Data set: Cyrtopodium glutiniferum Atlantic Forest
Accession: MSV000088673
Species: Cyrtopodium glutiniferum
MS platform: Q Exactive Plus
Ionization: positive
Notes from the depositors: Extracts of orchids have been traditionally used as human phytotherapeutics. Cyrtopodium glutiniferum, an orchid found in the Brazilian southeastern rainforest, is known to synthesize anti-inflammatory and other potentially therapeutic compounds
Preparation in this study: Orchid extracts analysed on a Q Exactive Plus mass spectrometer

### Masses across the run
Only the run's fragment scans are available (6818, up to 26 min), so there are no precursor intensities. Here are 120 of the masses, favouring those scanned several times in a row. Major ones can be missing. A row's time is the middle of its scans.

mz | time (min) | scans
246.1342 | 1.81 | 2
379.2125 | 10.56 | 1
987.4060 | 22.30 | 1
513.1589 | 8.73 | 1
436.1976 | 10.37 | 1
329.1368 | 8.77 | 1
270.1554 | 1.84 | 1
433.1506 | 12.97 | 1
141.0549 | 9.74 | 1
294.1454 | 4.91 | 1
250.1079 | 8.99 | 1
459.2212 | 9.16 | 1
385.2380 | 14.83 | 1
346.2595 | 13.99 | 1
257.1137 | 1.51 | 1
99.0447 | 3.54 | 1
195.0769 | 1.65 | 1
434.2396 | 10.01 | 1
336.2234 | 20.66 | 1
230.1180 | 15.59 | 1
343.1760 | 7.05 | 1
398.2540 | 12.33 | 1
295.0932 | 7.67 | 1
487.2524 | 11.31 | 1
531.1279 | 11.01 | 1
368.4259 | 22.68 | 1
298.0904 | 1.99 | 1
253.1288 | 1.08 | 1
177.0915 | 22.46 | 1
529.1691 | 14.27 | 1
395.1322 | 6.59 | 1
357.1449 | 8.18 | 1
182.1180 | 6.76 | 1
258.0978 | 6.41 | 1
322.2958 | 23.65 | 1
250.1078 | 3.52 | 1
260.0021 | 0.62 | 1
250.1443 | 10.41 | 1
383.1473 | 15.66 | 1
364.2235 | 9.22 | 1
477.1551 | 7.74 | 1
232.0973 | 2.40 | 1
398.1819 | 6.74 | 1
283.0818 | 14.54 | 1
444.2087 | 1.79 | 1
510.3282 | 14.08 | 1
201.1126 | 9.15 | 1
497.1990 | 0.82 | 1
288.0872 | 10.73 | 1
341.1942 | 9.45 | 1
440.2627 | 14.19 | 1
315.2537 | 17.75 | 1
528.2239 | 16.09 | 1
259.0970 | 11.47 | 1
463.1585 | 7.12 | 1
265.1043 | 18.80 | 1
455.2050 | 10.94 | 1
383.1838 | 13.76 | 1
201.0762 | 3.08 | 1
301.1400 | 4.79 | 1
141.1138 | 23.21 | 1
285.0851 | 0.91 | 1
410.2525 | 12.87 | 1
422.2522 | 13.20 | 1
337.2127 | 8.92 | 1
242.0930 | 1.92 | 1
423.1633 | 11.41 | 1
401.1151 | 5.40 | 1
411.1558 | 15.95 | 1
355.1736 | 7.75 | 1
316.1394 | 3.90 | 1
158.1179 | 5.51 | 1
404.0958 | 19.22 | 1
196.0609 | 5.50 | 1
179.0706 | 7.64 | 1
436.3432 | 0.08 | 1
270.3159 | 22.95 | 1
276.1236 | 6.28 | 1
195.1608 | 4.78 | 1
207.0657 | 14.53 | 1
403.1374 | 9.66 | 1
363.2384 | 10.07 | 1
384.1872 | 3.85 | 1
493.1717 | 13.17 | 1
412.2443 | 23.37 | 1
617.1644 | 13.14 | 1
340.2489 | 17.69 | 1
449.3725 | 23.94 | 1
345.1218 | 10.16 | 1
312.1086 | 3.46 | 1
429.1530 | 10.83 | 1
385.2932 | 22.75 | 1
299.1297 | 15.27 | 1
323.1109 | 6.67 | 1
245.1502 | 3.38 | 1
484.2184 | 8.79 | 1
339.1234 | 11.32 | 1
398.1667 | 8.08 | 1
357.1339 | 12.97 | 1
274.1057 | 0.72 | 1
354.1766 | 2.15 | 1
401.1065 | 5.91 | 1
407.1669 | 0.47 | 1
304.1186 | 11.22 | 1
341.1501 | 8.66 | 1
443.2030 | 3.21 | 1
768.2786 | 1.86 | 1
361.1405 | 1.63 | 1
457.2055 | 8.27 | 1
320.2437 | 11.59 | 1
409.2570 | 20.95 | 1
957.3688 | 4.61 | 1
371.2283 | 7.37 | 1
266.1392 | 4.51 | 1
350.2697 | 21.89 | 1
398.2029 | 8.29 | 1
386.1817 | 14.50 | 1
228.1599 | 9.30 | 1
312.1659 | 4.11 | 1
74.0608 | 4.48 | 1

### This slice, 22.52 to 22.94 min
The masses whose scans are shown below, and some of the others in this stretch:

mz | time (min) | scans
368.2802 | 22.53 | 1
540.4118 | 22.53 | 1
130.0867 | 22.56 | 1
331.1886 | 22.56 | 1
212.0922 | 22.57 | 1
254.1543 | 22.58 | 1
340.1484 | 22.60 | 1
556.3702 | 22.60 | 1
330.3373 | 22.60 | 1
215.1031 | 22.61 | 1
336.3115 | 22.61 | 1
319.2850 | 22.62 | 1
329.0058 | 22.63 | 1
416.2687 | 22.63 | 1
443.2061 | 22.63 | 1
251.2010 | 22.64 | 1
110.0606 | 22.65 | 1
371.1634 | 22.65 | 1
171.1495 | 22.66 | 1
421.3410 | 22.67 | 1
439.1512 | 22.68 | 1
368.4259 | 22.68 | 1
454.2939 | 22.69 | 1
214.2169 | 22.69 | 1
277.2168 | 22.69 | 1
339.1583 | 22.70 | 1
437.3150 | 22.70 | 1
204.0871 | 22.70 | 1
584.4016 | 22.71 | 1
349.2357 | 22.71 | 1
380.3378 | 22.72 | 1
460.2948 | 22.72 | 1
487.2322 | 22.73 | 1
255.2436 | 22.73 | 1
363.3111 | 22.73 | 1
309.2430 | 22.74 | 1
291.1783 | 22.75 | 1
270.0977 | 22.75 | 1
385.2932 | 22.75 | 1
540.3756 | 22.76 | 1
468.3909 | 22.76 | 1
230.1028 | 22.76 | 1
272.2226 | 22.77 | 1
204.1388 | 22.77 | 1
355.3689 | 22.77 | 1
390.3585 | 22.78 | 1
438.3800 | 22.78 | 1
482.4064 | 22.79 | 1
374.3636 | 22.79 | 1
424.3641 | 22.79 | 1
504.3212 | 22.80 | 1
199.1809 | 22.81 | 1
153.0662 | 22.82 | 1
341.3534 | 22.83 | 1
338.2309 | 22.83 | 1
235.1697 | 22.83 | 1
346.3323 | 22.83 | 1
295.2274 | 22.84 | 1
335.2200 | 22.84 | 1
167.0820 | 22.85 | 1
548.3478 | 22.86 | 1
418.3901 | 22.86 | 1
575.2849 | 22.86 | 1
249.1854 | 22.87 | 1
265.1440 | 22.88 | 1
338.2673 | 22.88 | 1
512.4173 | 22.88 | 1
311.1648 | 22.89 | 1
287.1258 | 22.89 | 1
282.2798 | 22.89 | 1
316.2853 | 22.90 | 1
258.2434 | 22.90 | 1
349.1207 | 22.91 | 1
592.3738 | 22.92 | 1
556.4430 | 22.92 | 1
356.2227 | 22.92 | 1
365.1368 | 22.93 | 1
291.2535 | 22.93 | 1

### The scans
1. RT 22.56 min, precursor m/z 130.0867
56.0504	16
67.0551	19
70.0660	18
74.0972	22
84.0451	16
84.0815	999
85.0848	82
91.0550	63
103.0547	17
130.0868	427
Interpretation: Ion C6H12NO2+, likely [M+H]+ of C6H11NO2; structure open. (p = 0.90).
Annotated peaks:
- 84.0815: C5H10N+
- 130.0868: precursor

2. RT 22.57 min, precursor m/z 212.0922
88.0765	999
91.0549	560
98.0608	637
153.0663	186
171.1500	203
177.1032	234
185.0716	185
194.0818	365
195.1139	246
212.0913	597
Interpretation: Ion formula C10H14NO4+; adduct and structure open. (p = 0.99).
Annotated peaks:
- 88.0765: C4H10NO+
- 91.0549: C7H7+
- 98.0608: C5H8NO+
- 194.0818: C10H12NO3+
- 212.0913: precursor

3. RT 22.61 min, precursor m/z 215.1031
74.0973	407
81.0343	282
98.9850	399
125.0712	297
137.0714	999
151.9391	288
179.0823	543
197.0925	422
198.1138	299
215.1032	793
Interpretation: Ion C9H15N2O4+, likely [M+H]+ of C9H14N2O4; structure open. (p = 0.99). Likely class: Diazines.
Annotated peaks:
- 74.0973: C4H12N+
- 81.0343: C5H5O+
- 125.0712: C6H9N2O+
- 137.0714: C7H9N2O+
- 179.0823: C9H11N2O2+
- 197.0925: C9H13N2O3+
- 215.1032: precursor
Candidates for C9H14N2O4 [M+H]+, with the chance of each:
- 1-(5-methylpyrazin-2-yl)butane-1,2,3,4-tetrol, Cc1cnc(C(O)C(O)C(O)CO)cn1, p=0.05
- 1-(6-methylpyrazin-2-yl)butane-1,2,3,4-tetrol, Cc1cncc(C(O)C(O)C(O)CO)n1, p=0.05
- something else, p=0.90

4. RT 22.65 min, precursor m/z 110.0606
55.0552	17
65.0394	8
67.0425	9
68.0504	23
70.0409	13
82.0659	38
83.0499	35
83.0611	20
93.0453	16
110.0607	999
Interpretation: Ion formula C6H8NO+; adduct and structure open. (p = 0.95).
Annotated peaks:
- 55.0552: C4H7+
- 65.0394: C5H5+
- 68.0504: C4H6N+
- 82.0659: C5H8N+
- 83.0499: C5H7O+
- 110.0607: precursor

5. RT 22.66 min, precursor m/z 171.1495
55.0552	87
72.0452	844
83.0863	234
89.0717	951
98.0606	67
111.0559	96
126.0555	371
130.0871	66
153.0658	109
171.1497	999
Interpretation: Ion C9H19N2O+, likely [M+H]+ of C9H18N2O; structure open. (p = 0.95).
Annotated peaks:
- 55.0552: C4H7+
- 72.0452: C3H6NO+
- 83.0863: C6H11+
- 89.0717: C3H9N2O+
- 98.0606: C5H8NO+
- 171.1497: precursor
Candidates for C9H18N2O [M+H]+, with the chance of each:
- 3-Cyclohexyl-1,1-dimethylurea, CN(C)C(=O)NC1CCCCC1, p=0.20
- something else, p=0.80

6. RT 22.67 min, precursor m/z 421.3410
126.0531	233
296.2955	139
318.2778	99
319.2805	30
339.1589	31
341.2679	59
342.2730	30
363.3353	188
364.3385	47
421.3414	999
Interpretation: Tentatively pendecamaine, CCCCCCCCCCCCCCCC(=O)NCCC[N+](C)(C)CC(=O)[O-] or a related isomer (C23H46N2O3, [M+Na]+). (p = 0.64). Likely class: Carboxylic acids and derivatives.
Annotated peaks:
- 126.0531: C4H9NNaO2+
- 296.2955: C19H38NO+
- 318.2778: C19H37NNaO+
- 421.3414: precursor

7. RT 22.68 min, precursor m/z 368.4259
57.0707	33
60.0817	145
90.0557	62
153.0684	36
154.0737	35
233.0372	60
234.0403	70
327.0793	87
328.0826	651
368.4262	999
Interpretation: Best ion formula, uncertain: C25H54N+. A better scan would help confirm this.

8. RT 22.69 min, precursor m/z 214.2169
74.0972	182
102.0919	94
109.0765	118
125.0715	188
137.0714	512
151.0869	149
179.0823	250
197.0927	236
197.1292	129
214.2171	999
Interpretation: Best ion formula, uncertain: C13H28NO+. Some main peaks are unassigned, so the spectrum may be mixed.

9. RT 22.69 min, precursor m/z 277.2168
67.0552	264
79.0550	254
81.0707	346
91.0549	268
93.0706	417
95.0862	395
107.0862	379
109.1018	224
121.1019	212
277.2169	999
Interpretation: Ion formula C18H29O2+; adduct and structure open. (p = 1.00).
Annotated peaks:
- 67.0552: C5H7+
- 79.0550: C6H7+
- 81.0707: C6H9+
- 91.0549: C7H7+
- 93.0706: C7H9+
- 95.0862: C7H11+
- 107.0862: C8H11+
- 109.1018: C8H13+
- 121.1019: C9H13+
- 277.2169: precursor

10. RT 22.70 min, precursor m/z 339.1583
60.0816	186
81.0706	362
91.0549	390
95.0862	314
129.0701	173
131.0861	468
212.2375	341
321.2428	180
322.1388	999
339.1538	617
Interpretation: Low-mass fragments fit 131.0861 C10H11+, 95.0862 C7H11+, 91.0549 C7H7+, 81.0706 C6H9+. Possible markers: 91.0549 (benzyl or tropylium). No formula scored well. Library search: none.

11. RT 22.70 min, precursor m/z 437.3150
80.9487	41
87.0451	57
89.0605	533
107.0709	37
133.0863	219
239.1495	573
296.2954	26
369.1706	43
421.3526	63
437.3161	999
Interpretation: Comes out with scan 6, and together they fit one molecule, C23H46N2O3, as [M+Na]+ there and [M+K]+ here. Going by this scan only: Low-mass fragments fit 133.0863 C6H13O3+, 107.0709 C4H11O3+, 89.0605 C4H9O2+. Possible markers: 133.0863 (polyethylene glycol unit), 89.0605 (polyethylene glycol unit). No formula scored well. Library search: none.

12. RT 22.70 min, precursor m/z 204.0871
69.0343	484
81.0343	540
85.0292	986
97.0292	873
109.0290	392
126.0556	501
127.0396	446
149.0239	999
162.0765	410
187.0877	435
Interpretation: Ion formula C8H14NO5+; adduct and structure open. (p = 0.99).
Annotated peaks:
- 69.0343: C4H5O+
- 81.0343: C5H5O+
- 85.0292: C4H5O2+
- 97.0292: C5H5O2+
- 109.0290: C6H5O2+
- 126.0556: C6H8NO2+
- 127.0396: C6H7O3+
- 162.0765: C6H12NO4+

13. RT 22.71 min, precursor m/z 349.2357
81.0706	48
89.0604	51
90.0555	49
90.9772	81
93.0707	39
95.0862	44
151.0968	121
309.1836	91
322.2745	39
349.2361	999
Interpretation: Low-mass fragments fit 95.0862 C7H11+, 93.0707 C7H9+, 90.0555 C3H8NO2+, 89.0604 C4H9O2+, 81.0706 C6H9+. Possible markers: 89.0604 (polyethylene glycol unit). No formula scored well. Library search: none.

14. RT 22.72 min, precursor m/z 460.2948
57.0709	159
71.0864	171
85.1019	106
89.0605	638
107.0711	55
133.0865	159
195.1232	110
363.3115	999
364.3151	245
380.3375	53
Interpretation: Tentatively CCCCCCCCCCCCOCCOCCOCCOCCOS(=O)(=O)O or a related isomer (C20H42O8S, [M+NH4]+). (p = 0.55).
Annotated peaks:
- 57.0709: C4H9+
- 71.0864: C5H11+
- 85.1019: C6H13+
- 89.0605: C4H9O2+
- 107.0711: C4H11O3+
- 133.0865: C6H13O3+
- 195.1232: C8H19O5+
- 363.3115: C20H43O5+

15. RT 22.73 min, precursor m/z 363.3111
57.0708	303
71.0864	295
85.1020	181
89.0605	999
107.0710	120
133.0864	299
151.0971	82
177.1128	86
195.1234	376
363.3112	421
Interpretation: Putatively 3,6,9,12-Tetraoxatetracosan-1-ol (C20H42O5, [M+H]+): CCCCCCCCCCCCOCCOCCOCCOCCO Branching and double-bond position are not determined by this spectrum.
Annotated peaks:
- 57.0708: C4H9+
- 71.0864: C5H11+
- 85.1020: C6H13+
- 107.0710: C4H11O3+
- 151.0971: C6H15O4+
- 195.1234: C8H19O5+
- 363.3112: precursor

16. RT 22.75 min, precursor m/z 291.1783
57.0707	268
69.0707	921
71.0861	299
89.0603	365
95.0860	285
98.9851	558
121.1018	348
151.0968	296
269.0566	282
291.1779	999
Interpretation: Best ion formula, uncertain: C18H27OS+. The call may need more than this one scan. (p = 0.74).
Annotated peaks:
- 57.0707: C4H9+
- 69.0707: C5H9+
- 71.0861: C5H11+
- 95.0860: C7H11+
- 121.1018: C9H13+
- 291.1779: precursor

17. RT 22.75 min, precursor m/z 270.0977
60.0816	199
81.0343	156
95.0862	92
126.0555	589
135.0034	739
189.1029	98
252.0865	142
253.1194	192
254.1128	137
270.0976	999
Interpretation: Best ion formula, uncertain: C12H16NO6+. The call may need more than this one scan.

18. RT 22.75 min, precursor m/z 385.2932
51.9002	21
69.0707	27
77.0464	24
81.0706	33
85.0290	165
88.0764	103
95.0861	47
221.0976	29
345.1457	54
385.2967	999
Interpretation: Elutes with scan 15, and together they fit one molecule, C20H42O5, as [M+H]+ there and [M+Na]+ here. [M+Na]+ of C20H42O5; probably 3,6,9,12-Tetraoxatetracosan-1-ol, CCCCCCCCCCCCOCCOCCOCCOCCO or a near isomer. (p = 0.77). Likely class: Organooxygen compounds. Another ion of the same compound would help confirm this.
Annotated peaks:
- 69.0707: C5H9+
- 81.0706: C6H9+
- 85.0290: C4H5O2+
- 95.0861: C7H11+
- 385.2967: precursor

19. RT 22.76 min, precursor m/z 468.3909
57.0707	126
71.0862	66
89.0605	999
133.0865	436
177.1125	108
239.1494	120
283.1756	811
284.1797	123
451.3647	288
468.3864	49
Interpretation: Ion C24H54NO7+, likely [M+NH4]+ of C24H50O7; structure open. (p = 0.82). Likely class: Organooxygen compounds.
Annotated peaks:
- 57.0707: C4H9+
- 71.0862: C5H11+
- 239.1494: C10H23O6+
- 451.3647: C24H51O7+
- 468.3864: precursor
Candidates for C24H50O7 [M+NH4]+, with the chance of each:
- Hexaethylene glycol monododecyl ether, CCCCCCCCCCCCOCCOCCOCCOCCOCCOCCO, p=0.20
- CCCCCCCCCCC(C)OCCOCCOCCOCCOCCOCCO (in silico), p=0.05
- something else, p=0.75

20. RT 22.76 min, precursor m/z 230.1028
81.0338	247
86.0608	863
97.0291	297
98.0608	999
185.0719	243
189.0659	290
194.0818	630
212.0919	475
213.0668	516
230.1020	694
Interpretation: Ion formula C10H16NO5+; adduct and structure open. (p = 0.99).
Annotated peaks:
- 81.0338: C5H5O+
- 86.0608: C4H8NO+
- 97.0291: C5H5O2+
- 98.0608: C5H8NO+
- 194.0818: C10H12NO3+
- 212.0919: C10H14NO4+
- 230.1020: precursor

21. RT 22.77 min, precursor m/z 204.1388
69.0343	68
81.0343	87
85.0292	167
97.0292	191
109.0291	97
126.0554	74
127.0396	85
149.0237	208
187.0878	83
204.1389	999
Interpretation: Best ion formula, uncertain: C13H18NO+. The call may need more than this one scan.

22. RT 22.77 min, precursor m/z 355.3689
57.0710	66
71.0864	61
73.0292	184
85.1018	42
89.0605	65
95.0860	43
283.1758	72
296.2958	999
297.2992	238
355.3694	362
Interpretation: Tentatively 3-(hexadecanoylamino)propyl-trimethylazanium, CCCCCCCCCCCCCCCC(=O)NCCC[N+](C)(C)C or a related isomer (C22H47N2O, [M]+). (p = 0.63).
Annotated peaks:
- 57.0710: C4H9+
- 71.0864: C5H11+
- 85.1018: C6H13+
- 95.0860: C7H11+
- 296.2958: C19H38NO+
- 355.3694: precursor

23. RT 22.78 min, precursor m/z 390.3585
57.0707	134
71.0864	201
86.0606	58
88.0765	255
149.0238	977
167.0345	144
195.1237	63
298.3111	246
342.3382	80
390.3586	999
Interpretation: Ion formula C22H48NO4+; adduct and structure open.

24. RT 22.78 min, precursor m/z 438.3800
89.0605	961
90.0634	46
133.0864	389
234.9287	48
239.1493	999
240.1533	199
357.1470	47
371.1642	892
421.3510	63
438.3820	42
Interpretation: Ion C23H52NO6+, likely [M+NH4]+ of C23H48O6; structure open. (p = 0.91). Likely class: Organooxygen compounds. A better scan would help confirm this.
Annotated peaks:
- 239.1493: C10H23O6+
- 438.3820: precursor
Candidates for C23H48O6 [M+NH4]+, with the chance of each:
- 2-[2-[2-[2-(2-tridecoxyethoxy)ethoxy]ethoxy]ethoxy]ethanol, CCCCCCCCCCCCCOCCOCCOCCOCCOCCO, p=0.10
- something else, p=0.90

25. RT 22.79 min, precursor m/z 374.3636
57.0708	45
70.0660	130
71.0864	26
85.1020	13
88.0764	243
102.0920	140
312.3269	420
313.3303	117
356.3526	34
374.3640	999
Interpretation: Tentatively 2-[hexadecyl-[2-(2-hydroxyethoxy)ethyl]amino]ethanol, CCCCCCCCCCCCCCCCN(CCO)CCOCCO or a related isomer (C22H47NO3, [M+H]+). (p = 0.62).
Annotated peaks:
- 57.0708: C4H9+
- 70.0660: C4H8N+
- 71.0864: C5H11+
- 88.0764: C4H10NO+
- 102.0920: C5H12NO+
- 312.3269: C20H42NO+
- 374.3640: precursor

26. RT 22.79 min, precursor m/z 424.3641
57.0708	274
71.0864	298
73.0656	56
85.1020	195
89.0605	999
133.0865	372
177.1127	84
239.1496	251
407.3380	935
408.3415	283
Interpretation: [M+NH4]+ of C22H46O6; probably Laureth-5, CCCCCCCCCCCCOCCOCCOCCOCCOCCO or a near isomer. (p = 0.74). Likely class: Organooxygen compounds.
Annotated peaks:
- 57.0708: C4H9+
- 71.0864: C5H11+
- 73.0656: C4H9O+
- 85.1020: C6H13+
- 239.1496: C10H23O6+
- 407.3380: C22H47O6+

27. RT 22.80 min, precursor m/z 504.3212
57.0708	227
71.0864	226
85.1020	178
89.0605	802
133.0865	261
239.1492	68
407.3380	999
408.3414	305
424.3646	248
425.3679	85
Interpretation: [M+NH4]+ of C22H46O9S; probably C12-alkyl-5-ethoxy-sulfate, CCCCCCCCCCCCOCCOCCOCCOCCOCCOS(=O)(=O)O or a near isomer. (p = 0.71). Likely class: Organic sulfuric acids and derivatives.
Annotated peaks:
- 57.0708: C4H9+
- 71.0864: C5H11+
- 85.1020: C6H13+
- 89.0605: C4H9O2+
- 133.0865: C6H13O3+
- 407.3380: C22H47O6+

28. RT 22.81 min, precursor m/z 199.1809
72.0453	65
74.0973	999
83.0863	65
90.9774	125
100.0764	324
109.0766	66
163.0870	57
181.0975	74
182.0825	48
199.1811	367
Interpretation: Ion C11H23N2O+, likely [M+H]+ of C11H22N2O; structure open. (p = 0.96). Likely class: Organic carbonic acids and derivatives.
Annotated peaks:
- 72.0453: C3H6NO+
- 74.0973: C4H12N+
- 83.0863: C6H11+
- 100.0764: C5H10NO+
- 109.0766: C6H9N2+
- 199.1811: precursor
Candidates for C11H22N2O [M+H]+, with the chance of each:
- 3-cyclohexyl-1,1-diethylurea, CCN(CC)C(=O)NC1CCCCC1, p=0.17
- 3-(cyclopentylmethyl)-1,1-diethylurea, CCN(CC)C(=O)NCC1CCCC1, p=0.05
- something else, p=0.78

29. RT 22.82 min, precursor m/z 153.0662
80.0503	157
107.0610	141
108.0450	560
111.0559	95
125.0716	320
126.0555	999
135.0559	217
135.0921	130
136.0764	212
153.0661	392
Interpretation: Ion formula C7H9N2O2+; adduct and structure open. (p = 0.99).
Annotated peaks:
- 80.0503: C5H6N+
- 107.0610: C6H7N2+
- 108.0450: C6H6NO+
- 111.0559: C5H7N2O+
- 125.0716: C6H9N2O+
- 126.0555: C6H8NO2+
- 135.0559: C7H7N2O+
- 153.0661: precursor

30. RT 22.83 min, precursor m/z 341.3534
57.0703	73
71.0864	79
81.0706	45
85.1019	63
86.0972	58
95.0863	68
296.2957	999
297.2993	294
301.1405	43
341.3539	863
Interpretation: Tentatively N-[3-(dimethylamino)propyl]hexadecanamide, CCCCCCCCCCCCCCCC(=O)NCCCN(C)C or a related isomer (C21H44N2O, [M+H]+). (p = 0.68). Likely class: Fatty Acyls.
Annotated peaks:
- 57.0703: C4H9+
- 71.0864: C5H11+
- 81.0706: C6H9+
- 85.1019: C6H13+
- 86.0972: C5H12N+
- 95.0863: C7H11+
- 296.2957: C19H38NO+
- 341.3539: precursor

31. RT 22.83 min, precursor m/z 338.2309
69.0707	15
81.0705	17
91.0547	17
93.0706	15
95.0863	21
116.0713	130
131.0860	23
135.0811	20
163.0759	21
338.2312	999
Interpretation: Low-mass fragments fit 135.0811 C9H11O+, 131.0860 C10H11+, 116.0713 C5H10NO2+, 95.0863 C7H11+, 93.0706 C7H9+, 91.0547 C7H7+, 81.0705 C6H9+. Candidate ion formulas, none certain: C17H33NNaO4+, score 0.17. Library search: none.

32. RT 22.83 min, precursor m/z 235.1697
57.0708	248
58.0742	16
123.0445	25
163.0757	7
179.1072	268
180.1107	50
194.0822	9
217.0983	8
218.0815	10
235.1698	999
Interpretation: Likely 3,5-Ditert-butyl-4-hydroxybenzaldehyde, CC(C)(C)c1cc(C=O)cc(C(C)(C)C)c1O (C15H22O2, [M+H]+). (p = 0.87).
Annotated peaks:
- 57.0708: C4H9+ (*C(C)(C)C)
- 123.0445: C7H7O2+
- 179.1072: C11H15O2+ (*c1cc(C=O)cc(C(C)(C)C)c1O)
- 235.1698: precursor
Candidates for C15H22O2 [M+H]+, with the chance of each:
- 3,5-Ditert-butyl-4-hydroxybenzaldehyde, CC(C)(C)c1cc(C=O)cc(C(C)(C)C)c1O, p=0.87
- 3,5-Di-tert-butylsalicylaldehyde, CC(C)(C)c1cc(C=O)c(O)c(C(C)(C)C)c1, p=0.06
- something else, p=0.07

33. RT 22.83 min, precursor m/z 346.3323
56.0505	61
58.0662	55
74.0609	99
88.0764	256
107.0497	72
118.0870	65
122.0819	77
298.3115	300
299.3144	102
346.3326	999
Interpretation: Tentatively N,N-bis(2-hydroxyethyl)hexadecan-1-amine oxide, CCCCCCCCCCCCCCCC[N+]([O-])(CCO)CCO or a related isomer (C20H43NO3, [M+H]+). (p = 0.60). Likely class: Organonitrogen compounds.
Annotated peaks:
- 56.0505: C3H6N+
- 58.0662: C3H8N+
- 74.0609: C3H8NO+
- 88.0764: C4H10NO+
- 118.0870: C5H12NO2+
- 122.0819: C4H12NO3+
- 298.3115: C19H40NO+
- 346.3326: precursor

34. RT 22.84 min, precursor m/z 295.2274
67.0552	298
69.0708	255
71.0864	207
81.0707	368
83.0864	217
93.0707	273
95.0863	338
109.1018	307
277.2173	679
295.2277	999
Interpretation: Ion formula C18H31O3+; adduct and structure open. (p = 1.00).
Annotated peaks:
- 67.0552: C5H7+
- 69.0708: C5H9+
- 71.0864: C5H11+
- 81.0707: C6H9+
- 83.0864: C6H11+
- 93.0707: C7H9+
- 95.0863: C7H11+
- 109.1018: C8H13+
- 277.2173: C18H29O2+
- 295.2277: precursor

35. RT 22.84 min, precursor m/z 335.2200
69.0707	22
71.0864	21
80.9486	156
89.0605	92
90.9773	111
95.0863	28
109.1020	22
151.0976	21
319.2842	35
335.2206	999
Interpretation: Ion formula C18H32NaO4+; adduct and structure open. Another ion of the same compound would help confirm this.

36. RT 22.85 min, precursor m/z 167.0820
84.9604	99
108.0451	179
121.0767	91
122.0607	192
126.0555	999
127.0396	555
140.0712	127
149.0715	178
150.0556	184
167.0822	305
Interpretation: Ion formula C8H11N2O2+; adduct and structure open. (p = 1.00).
Annotated peaks:
- 108.0451: C6H6NO+
- 121.0767: C7H9N2+
- 122.0607: C7H8NO+
- 126.0555: C6H8NO2+
- 140.0712: C7H10NO2+
- 149.0715: C8H9N2O+
- 150.0556: C8H8NO2+
- 167.0822: precursor

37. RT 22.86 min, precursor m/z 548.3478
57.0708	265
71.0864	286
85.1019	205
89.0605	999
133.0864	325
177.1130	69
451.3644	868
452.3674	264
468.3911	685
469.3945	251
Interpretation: Tentatively CCCCCCCCCCCCOCCOCCOCCOCCOCCOCCOS(=O)(=O)O or a related isomer (C24H50O10S, [M+NH4]+). (p = 0.64). Likely class: Organic sulfuric acids and derivatives.
Annotated peaks:
- 57.0708: C4H9+
- 71.0864: C5H11+
- 85.1019: C6H13+
- 89.0605: C4H9O2+
- 133.0864: C6H13O3+
- 177.1130: C8H17O4+
- 451.3644: C24H51O7+

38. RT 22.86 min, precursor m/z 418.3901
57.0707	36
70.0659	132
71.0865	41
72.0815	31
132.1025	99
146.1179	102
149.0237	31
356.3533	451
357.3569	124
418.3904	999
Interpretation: [M+H]+ of C24H51NO4; probably CCCCCCCCCCCCCCCCN(CCOCCO)CCOCCO or a near isomer. (p = 0.74).
Annotated peaks:
- 57.0707: C4H9+
- 70.0659: C4H8N+
- 71.0865: C5H11+
- 72.0815: C4H10N+
- 132.1025: C6H14NO2+
- 146.1179: C7H16NO2+
- 356.3533: C22H46NO2+
- 418.3904: precursor

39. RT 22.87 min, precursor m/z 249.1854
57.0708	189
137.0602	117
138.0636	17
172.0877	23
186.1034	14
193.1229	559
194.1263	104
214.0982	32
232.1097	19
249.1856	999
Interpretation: Likely 3',5'-Bis(tert-butyl)-4'-hydroxyacetophenone, CC(=O)c1cc(C(C)(C)C)c(O)c(C(C)(C)C)c1 (C16H24O2, [M+H]+). (p = 0.74).
Annotated peaks:
- 57.0708: C4H9+ (*C(C)(C)C)
- 137.0602: C8H9O2+
- 193.1229: C12H17O2+ (*c1cc(C(C)=O)cc(C(C)(C)C)c1O)
- 249.1856: precursor
Candidates for C16H24O2 [M+H]+, with the chance of each:
- 3',5'-Bis(tert-butyl)-4'-hydroxyacetophenone, CC(=O)c1cc(C(C)(C)C)c(O)c(C(C)(C)C)c1, p=0.74
- 1-(3,5-ditert-butyl-2-hydroxyphenyl)ethanone, CC(=O)c1cc(C(C)(C)C)cc(C(C)(C)C)c1O, p=0.03
- 7-tert-butyl-2,2,8-trimethyl-3,4-dihydrochromen-6-ol, Cc1c2c(cc(O)c1C(C)(C)C)CCC(C)(C)O2, p=0.03
- something else, p=0.20

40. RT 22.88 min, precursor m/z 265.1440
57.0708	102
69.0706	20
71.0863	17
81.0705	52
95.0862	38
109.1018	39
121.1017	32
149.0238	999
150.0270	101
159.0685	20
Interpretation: Ion C15H21O4+, likely [M+H]+ of C15H20O4; structure open. (p = 0.97). Likely class: Benzene and substituted derivatives.
Annotated peaks:
- 57.0708: C4H9+
- 81.0705: C6H9+
- 149.0238: C8H5O3+

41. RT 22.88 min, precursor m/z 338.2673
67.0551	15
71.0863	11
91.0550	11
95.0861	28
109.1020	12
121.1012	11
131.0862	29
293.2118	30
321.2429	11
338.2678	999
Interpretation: Neutral losses: NH3 to 321.2429. Low-mass fragments fit 131.0862 C10H11+, 109.1020 C8H13+, 95.0861 C7H11+, 91.0550 C7H7+, 71.0863 C5H11+. Possible markers: 91.0550 (benzyl or tropylium). No formula scored well. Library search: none.

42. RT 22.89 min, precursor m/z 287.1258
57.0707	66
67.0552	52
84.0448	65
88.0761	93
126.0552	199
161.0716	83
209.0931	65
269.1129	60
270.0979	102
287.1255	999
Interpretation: Elutes with scan 40, and together they fit one molecule, C15H20O4, as [M+H]+ there and [M+Na]+ here. So this ion is probably C15H20NaO4+.

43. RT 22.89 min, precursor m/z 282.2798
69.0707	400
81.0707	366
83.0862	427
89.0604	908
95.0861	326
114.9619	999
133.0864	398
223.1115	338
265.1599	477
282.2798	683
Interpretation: Best ion formula, uncertain: C18H36NO+.

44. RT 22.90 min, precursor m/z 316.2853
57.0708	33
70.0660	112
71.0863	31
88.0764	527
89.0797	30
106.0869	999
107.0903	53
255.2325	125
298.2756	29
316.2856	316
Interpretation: Tentatively N,N-bis(2-hydroxyethyl)tetradecanamide, CCCCCCCCCCCCCC(=O)N(CCO)CCO or a related isomer (C18H37NO3, [M+H]+). (p = 0.61). Likely class: Fatty Acyls.
Annotated peaks:
- 70.0660: C4H8N+
- 88.0764: C4H10NO+
- 106.0869: C4H12NO2+
- 255.2325: C16H31O2+
- 316.2856: precursor

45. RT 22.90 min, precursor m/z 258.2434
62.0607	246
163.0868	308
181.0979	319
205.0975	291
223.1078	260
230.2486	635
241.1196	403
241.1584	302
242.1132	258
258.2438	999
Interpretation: Best ion formula, uncertain: C15H32NO2+.

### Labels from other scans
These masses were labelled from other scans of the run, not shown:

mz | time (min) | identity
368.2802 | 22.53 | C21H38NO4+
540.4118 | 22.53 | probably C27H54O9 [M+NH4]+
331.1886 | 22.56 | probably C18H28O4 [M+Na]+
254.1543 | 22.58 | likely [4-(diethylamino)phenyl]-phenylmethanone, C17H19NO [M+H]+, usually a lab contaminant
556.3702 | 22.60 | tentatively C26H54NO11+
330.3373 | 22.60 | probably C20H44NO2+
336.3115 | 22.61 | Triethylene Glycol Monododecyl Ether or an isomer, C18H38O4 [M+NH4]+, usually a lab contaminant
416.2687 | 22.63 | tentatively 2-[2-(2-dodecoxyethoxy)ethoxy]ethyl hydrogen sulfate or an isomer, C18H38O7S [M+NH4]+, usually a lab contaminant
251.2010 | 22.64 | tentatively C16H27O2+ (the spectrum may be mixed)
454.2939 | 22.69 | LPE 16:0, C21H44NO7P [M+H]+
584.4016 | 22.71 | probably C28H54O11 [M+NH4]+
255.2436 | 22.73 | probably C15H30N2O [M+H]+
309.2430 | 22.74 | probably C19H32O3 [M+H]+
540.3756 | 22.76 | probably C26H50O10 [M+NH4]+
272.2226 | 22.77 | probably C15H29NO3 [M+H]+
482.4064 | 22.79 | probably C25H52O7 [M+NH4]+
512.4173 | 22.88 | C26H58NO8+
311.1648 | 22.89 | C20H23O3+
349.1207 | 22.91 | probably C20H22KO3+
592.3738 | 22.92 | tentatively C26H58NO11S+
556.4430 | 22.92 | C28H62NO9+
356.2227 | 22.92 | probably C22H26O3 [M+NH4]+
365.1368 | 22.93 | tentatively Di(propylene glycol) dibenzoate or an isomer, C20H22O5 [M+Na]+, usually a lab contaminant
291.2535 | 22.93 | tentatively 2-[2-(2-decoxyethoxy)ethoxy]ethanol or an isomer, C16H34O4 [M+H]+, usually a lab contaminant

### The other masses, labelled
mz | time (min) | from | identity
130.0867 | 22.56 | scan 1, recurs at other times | probably C6H11NO2 [M+H]+ (perhaps background, or a peak's tail)
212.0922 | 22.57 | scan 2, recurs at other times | C10H14NO4+ (perhaps background, or a peak's tail)
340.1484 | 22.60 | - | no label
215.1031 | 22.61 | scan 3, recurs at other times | probably C9H14N2O4 [M+H]+ (perhaps background, or a peak's tail)
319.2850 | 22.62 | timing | probably [M+H]+ of the molecule that gives 336.3115 (Triethylene Glycol Monododecyl Ether or an isomer), usually a lab contaminant
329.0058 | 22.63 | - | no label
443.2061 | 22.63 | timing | probably [M+2Na-H]+ of the molecule that gives 416.2687 (C18H38O7S), usually a lab contaminant
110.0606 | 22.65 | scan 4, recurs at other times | C6H8NO+ (perhaps background, or a peak's tail)
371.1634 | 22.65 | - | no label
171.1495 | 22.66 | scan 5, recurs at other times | probably C9H18N2O [M+H]+ (perhaps background, or a peak's tail)
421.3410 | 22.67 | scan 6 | tentatively pendecamaine or an isomer, C23H46N2O3 [M+Na]+, usually a lab contaminant
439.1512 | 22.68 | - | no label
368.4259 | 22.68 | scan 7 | tentatively C25H54N+
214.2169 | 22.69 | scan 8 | tentatively C13H28NO+ (the spectrum may be mixed)
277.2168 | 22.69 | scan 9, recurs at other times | C18H29O2+ (perhaps background, or a peak's tail)
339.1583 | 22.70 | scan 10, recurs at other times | no label (perhaps background, or a peak's tail)
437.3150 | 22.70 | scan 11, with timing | probably [M+K]+ of the molecule that gives 421.3410 (tentatively pendecamaine or an isomer), usually a lab contaminant
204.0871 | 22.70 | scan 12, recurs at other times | C8H14NO5+ (perhaps background, or a peak's tail)
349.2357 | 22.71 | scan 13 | no label
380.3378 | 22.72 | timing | probably [M+NH4]+ of the molecule that gives 363.3111 (putatively 3,6,9,12-Tetraoxatetracosan-1-ol or an isomer), usually a lab contaminant
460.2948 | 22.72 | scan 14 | tentatively CCCCCCCCCCCCOCCOCCOCCOCCOS(=O)(=O)O or an isomer, C20H42O8S [M+NH4]+, usually a lab contaminant
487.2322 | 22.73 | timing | probably [M+2Na-H]+ of the molecule that gives 460.2948 (tentatively CCCCCCCCCCCCOCCOCCOCCOCCOS(=O)(=O)O or an isomer), usually a lab contaminant
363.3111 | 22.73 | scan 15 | putatively 3,6,9,12-Tetraoxatetracosan-1-ol or an isomer, C20H42O5 [M+H]+, usually a lab contaminant
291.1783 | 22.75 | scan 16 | tentatively C18H27OS+
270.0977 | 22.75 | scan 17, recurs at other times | tentatively C12H16NO6+ (perhaps background, or a peak's tail)
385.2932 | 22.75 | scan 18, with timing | probably [M+Na]+ of the molecule that gives 363.3111 (putatively 3,6,9,12-Tetraoxatetracosan-1-ol or an isomer), usually a lab contaminant
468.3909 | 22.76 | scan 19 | probably C24H50O7 [M+NH4]+
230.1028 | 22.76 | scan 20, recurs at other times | C10H16NO5+ (perhaps background, or a peak's tail)
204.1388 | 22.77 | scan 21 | tentatively C13H18NO+
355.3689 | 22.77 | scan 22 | tentatively 3-(hexadecanoylamino)propyl-trimethylazanium or an isomer, C22H47N2O [M]+, usually a lab contaminant
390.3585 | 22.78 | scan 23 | probably C22H48NO4+
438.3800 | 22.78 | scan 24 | probably C23H48O6 [M+NH4]+
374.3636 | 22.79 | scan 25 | tentatively 2-[hexadecyl-[2-(2-hydroxyethoxy)ethyl]amino]ethanol or an isomer, C22H47NO3 [M+H]+, usually a lab contaminant
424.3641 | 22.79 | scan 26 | likely Laureth-5 or an isomer, C22H46O6 [M+NH4]+, usually a lab contaminant
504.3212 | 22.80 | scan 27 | likely C12-alkyl-5-ethoxy-sulfate or an isomer, C22H46O9S [M+NH4]+, usually a lab contaminant
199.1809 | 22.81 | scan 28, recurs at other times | probably C11H22N2O [M+H]+ (perhaps background, or a peak's tail)
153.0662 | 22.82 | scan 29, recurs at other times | C7H9N2O2+ (perhaps background, or a peak's tail)
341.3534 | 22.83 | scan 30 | tentatively N-[3-(dimethylamino)propyl]hexadecanamide or an isomer, C21H44N2O [M+H]+, usually a lab contaminant
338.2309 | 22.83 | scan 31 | no label
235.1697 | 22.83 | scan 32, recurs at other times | likely 3,5-Ditert-butyl-4-hydroxybenzaldehyde, C15H22O2 [M+H]+, usually a lab contaminant (perhaps background, or a peak's tail)
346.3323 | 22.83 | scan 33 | tentatively N,N-bis(2-hydroxyethyl)hexadecan-1-amine oxide or an isomer, C20H43NO3 [M+H]+, usually a lab contaminant
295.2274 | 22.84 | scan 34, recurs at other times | C18H31O3+ (perhaps background, or a peak's tail)
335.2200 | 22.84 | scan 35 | probably C18H32NaO4+
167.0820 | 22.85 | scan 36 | C8H11N2O2+
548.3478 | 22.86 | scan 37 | tentatively CCCCCCCCCCCCOCCOCCOCCOCCOCCOCCOS(=O)(=O)O or an isomer, C24H50O10S [M+NH4]+, usually a lab contaminant
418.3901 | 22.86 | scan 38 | likely CCCCCCCCCCCCCCCCN(CCOCCO)CCOCCO or an isomer, C24H51NO4 [M+H]+, usually a lab contaminant
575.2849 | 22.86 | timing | probably [M+2Na-H]+ of the molecule that gives 548.3478 (tentatively CCCCCCCCCCCCOCCOCCOCCOCCOCCOCCOS(=O)(=O)O or an isomer), usually a lab contaminant
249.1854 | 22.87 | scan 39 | likely 3',5'-Bis(tert-butyl)-4'-hydroxyacetophenone, C16H24O2 [M+H]+, usually a lab contaminant
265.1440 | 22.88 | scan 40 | probably C15H20O4 [M+H]+
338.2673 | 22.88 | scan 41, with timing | probably [M+Na]+ of the molecule that gives 316.2853 (tentatively N,N-bis(2-hydroxyethyl)tetradecanamide or an isomer), usually a lab contaminant
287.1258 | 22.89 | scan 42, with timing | probably [M+Na]+ of the molecule that gives 265.1440 (C15H20O4)
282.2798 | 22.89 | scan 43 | tentatively C18H36NO+
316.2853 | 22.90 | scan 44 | tentatively N,N-bis(2-hydroxyethyl)tetradecanamide or an isomer, C18H37NO3 [M+H]+, usually a lab contaminant
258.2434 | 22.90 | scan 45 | tentatively C15H32NO2+

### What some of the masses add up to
- At 22.61 min, 2 masses probably come from one molecule, Triethylene Glycol Monododecyl Ether or an isomer (C18H38O4), usually a lab contaminant: 336.3115 [M+NH4]+ and 319.2850 [M+H]+.
- At 22.63 min, 2 masses probably come from one molecule, tentatively 2-[2-(2-dodecoxyethoxy)ethoxy]ethyl hydrogen sulfate or an isomer (C18H38O7S), usually a lab contaminant: 416.2687 [M+NH4]+ and 443.2061 [M+2Na-H]+.
- At 22.67 min, 2 masses probably come from one molecule, tentatively pendecamaine or an isomer (C23H46N2O3), usually a lab contaminant: 421.3410 [M+Na]+ and 437.3150 [M+K]+.
- At 22.72 min, 2 masses probably come from one molecule, tentatively CCCCCCCCCCCCOCCOCCOCCOCCOS(=O)(=O)O or an isomer (C20H42O8S), usually a lab contaminant: 460.2948 [M+NH4]+ and 487.2322 [M+2Na-H]+.
- At 22.73 min, 3 masses probably come from one molecule, putatively 3,6,9,12-Tetraoxatetracosan-1-ol or an isomer (C20H42O5), usually a lab contaminant: 363.3111 [M+H]+, 385.2932 [M+Na]+ and 380.3378 [M+NH4]+.
- At 22.86 min, 2 masses probably come from one molecule, tentatively CCCCCCCCCCCCOCCOCCOCCOCCOCCOCCOS(=O)(=O)O or an isomer (C24H50O10S), usually a lab contaminant: 548.3478 [M+NH4]+ and 575.2849 [M+2Na-H]+.
- At 22.88 min, 2 masses probably come from one molecule, C15H20O4: 265.1440 [M+H]+ and 287.1258 [M+Na]+.
- At 22.90 min, 2 masses probably come from one molecule, tentatively N,N-bis(2-hydroxyethyl)tetradecanamide or an isomer (C18H37NO3), usually a lab contaminant: 316.2853 [M+H]+ and 338.2673 [M+Na]+.